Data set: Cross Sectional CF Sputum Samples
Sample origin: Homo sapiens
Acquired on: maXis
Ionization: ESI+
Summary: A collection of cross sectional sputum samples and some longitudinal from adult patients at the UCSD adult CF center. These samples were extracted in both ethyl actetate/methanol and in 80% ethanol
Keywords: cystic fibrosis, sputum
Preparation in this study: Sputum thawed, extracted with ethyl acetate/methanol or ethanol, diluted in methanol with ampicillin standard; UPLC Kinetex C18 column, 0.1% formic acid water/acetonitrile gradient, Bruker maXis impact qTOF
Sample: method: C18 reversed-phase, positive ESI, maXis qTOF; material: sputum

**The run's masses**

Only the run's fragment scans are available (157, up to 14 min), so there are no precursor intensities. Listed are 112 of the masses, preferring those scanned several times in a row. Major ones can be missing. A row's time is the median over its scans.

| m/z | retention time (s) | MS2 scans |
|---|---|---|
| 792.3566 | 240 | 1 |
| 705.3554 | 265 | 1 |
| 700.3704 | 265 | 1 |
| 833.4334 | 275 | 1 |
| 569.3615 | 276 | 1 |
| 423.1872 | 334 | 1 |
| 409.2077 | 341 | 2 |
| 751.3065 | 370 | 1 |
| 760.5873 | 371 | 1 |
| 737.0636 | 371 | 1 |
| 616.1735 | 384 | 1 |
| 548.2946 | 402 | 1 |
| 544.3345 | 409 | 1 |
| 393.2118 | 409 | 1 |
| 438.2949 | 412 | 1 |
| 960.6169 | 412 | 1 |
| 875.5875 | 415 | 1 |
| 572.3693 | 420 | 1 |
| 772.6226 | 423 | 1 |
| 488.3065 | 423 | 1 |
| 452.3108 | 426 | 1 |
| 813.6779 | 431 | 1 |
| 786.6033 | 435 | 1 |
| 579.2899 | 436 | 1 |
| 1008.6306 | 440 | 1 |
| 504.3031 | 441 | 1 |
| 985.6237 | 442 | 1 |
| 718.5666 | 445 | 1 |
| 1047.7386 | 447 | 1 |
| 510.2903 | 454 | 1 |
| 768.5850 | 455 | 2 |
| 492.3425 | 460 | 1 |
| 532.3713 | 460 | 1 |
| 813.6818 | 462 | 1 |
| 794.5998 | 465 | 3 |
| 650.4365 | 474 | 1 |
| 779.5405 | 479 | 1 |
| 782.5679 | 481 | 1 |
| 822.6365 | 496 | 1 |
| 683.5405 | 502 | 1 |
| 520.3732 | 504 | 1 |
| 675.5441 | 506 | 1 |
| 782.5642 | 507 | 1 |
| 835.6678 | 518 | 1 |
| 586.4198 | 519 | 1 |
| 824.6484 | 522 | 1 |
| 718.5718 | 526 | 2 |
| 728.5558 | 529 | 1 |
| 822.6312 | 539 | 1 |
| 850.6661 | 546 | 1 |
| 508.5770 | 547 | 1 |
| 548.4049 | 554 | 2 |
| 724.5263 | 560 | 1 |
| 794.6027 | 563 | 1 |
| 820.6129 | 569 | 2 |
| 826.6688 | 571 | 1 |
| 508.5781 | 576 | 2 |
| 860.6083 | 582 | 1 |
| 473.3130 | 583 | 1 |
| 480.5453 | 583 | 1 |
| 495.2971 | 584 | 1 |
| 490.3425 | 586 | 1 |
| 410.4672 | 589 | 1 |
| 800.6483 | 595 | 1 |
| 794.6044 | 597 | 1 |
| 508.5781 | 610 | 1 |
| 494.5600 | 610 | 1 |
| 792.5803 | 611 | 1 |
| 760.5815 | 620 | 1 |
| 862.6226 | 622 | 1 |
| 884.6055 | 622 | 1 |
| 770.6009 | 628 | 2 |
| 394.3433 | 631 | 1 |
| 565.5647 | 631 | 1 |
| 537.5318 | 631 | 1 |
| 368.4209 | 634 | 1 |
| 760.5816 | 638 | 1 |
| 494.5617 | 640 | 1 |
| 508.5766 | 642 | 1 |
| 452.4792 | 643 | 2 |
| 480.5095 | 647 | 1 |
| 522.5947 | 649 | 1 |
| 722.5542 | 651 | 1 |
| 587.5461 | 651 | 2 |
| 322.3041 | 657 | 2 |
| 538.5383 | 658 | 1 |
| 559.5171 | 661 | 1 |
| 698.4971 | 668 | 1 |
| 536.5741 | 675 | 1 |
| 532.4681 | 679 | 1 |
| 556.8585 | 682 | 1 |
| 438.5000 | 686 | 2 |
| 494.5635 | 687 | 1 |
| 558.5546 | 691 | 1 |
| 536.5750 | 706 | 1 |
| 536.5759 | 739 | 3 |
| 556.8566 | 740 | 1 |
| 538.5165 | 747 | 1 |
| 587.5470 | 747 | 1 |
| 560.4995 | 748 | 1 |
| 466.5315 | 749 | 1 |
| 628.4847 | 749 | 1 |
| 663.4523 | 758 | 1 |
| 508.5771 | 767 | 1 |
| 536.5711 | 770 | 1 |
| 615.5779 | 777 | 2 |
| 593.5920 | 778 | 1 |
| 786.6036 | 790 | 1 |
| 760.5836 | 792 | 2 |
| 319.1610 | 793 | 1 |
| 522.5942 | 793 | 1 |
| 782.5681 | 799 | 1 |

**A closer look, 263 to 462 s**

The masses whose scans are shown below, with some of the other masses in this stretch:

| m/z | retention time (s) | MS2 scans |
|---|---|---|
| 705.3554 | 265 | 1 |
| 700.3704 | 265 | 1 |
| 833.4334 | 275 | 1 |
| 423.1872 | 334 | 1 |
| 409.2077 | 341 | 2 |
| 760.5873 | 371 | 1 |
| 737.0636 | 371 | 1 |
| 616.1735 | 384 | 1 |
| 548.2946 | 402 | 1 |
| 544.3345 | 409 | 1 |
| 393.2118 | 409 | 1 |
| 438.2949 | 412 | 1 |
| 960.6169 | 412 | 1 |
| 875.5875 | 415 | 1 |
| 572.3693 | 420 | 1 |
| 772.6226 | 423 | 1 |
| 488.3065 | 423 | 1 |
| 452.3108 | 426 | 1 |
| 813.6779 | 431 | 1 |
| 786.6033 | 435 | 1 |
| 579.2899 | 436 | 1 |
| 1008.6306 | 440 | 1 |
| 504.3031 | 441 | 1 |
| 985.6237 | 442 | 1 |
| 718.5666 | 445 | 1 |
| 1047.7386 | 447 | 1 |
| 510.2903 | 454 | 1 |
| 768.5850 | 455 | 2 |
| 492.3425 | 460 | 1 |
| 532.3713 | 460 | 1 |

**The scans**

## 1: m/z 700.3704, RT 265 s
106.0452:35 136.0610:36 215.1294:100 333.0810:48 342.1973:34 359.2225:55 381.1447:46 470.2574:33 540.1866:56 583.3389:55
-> Unassigned.

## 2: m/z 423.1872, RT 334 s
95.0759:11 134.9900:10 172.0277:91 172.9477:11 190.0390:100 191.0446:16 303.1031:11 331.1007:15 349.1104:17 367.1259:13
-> Mass differences fit C4H8 to 367.1259.

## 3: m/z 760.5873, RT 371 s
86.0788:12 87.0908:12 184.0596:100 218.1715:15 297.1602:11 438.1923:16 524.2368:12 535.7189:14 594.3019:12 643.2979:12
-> Best ion formula, uncertain: C42H83NO8P+. A better scan would help confirm this. Some main peaks are unassigned, so the spectrum may be mixed.

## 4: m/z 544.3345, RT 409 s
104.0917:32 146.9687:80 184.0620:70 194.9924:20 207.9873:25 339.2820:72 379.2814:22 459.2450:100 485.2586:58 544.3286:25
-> Best ion formula, uncertain: C26H52NNaO7P+. A better scan would help confirm this.

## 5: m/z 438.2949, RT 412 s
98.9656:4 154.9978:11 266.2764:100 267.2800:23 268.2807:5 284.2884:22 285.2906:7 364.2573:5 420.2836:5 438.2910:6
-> Best ion formula, uncertain: C21H45NO6P+. A better scan would help confirm this. Some main peaks are unassigned, so the spectrum may be mixed.

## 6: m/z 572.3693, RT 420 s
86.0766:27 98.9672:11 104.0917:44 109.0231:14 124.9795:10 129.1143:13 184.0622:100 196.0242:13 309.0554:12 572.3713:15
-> Best ion formula, uncertain: C30H55NO7P+. A better scan would help confirm this.

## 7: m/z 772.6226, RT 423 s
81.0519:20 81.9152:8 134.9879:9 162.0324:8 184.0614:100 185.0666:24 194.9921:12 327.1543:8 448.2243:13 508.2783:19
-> Tentatively the lipid PC O-36:2 (C44H86NO7P, [M+H]+). A better scan would help confirm this.

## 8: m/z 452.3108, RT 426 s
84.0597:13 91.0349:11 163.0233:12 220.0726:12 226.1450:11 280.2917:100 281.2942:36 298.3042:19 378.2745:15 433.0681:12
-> Best ion formula, uncertain: C22H47NO6P+. A better scan would help confirm this.

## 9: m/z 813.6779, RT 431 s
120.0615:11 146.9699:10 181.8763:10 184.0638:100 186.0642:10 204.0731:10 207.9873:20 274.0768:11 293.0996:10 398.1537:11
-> Best ion formula, uncertain: C47H94N2O6P+. A better scan would help confirm this.

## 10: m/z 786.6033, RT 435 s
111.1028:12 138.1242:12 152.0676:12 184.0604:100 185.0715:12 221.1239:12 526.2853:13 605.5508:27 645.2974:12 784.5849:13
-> Best ion formula, uncertain: C44H85NO8P+. A better scan would help confirm this.

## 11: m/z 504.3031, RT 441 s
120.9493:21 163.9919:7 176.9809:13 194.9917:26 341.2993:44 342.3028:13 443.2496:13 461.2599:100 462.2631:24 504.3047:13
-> Best ion formula, uncertain: C23H48NNaO7P+. A better scan would help confirm this.

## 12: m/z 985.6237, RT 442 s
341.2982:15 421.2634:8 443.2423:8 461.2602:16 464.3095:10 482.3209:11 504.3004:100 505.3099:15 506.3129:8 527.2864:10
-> Best ion formula, uncertain: C46H96N2NaO14P2+. A better scan would help confirm this.

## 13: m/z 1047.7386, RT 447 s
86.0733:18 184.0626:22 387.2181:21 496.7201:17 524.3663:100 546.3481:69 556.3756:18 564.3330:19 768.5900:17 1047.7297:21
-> Composition C52H109N2O14P2+; not identified further. A better scan would help confirm this. Some main peaks are unassigned, so the spectrum may be mixed.

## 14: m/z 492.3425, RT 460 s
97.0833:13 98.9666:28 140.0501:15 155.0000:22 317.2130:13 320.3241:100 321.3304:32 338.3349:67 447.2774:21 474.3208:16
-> Composition C25H51NO6P+; not identified further. A better scan would help confirm this.

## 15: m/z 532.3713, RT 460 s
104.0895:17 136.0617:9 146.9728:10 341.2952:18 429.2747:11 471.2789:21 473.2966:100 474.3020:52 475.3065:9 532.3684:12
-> Mass differences fit C3H9N to 473.2966. Composition C26H56NNaO6P+; not identified further. A better scan would help confirm this.

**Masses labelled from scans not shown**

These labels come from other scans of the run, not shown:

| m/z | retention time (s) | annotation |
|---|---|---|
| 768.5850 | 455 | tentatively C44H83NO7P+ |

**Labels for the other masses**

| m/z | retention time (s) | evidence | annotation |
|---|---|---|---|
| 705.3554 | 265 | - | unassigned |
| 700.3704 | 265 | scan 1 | unassigned |
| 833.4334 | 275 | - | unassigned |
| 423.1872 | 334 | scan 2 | unassigned |
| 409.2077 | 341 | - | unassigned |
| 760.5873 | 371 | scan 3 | tentatively C42H83NO8P+ (the spectrum may be mixed) |
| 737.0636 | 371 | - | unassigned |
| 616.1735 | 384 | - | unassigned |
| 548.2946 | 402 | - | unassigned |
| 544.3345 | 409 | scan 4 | tentatively C26H52NNaO7P+ |
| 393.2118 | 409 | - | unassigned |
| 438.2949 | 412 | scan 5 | tentatively C21H45NO6P+ (the spectrum may be mixed) |
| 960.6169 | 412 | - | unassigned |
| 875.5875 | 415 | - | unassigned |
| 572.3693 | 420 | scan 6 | tentatively C30H55NO7P+ |
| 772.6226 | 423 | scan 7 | tentatively PC O-36:2, C44H86NO7P [M+H]+ |
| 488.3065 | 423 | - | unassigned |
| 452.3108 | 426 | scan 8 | tentatively C22H47NO6P+ |
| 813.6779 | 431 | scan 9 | tentatively C47H94N2O6P+ |
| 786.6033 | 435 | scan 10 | tentatively C44H85NO8P+ |
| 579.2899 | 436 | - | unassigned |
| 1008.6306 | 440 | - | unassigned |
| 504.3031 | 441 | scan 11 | tentatively C23H48NNaO7P+ |
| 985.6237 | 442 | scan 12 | tentatively C46H96N2NaO14P2+ |
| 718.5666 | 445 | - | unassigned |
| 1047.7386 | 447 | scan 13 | probably C52H109N2O14P2+ (the spectrum may be mixed) |
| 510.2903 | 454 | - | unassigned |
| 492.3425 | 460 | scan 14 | probably C25H51NO6P+ |
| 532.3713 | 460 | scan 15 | probably C26H56NNaO6P+ |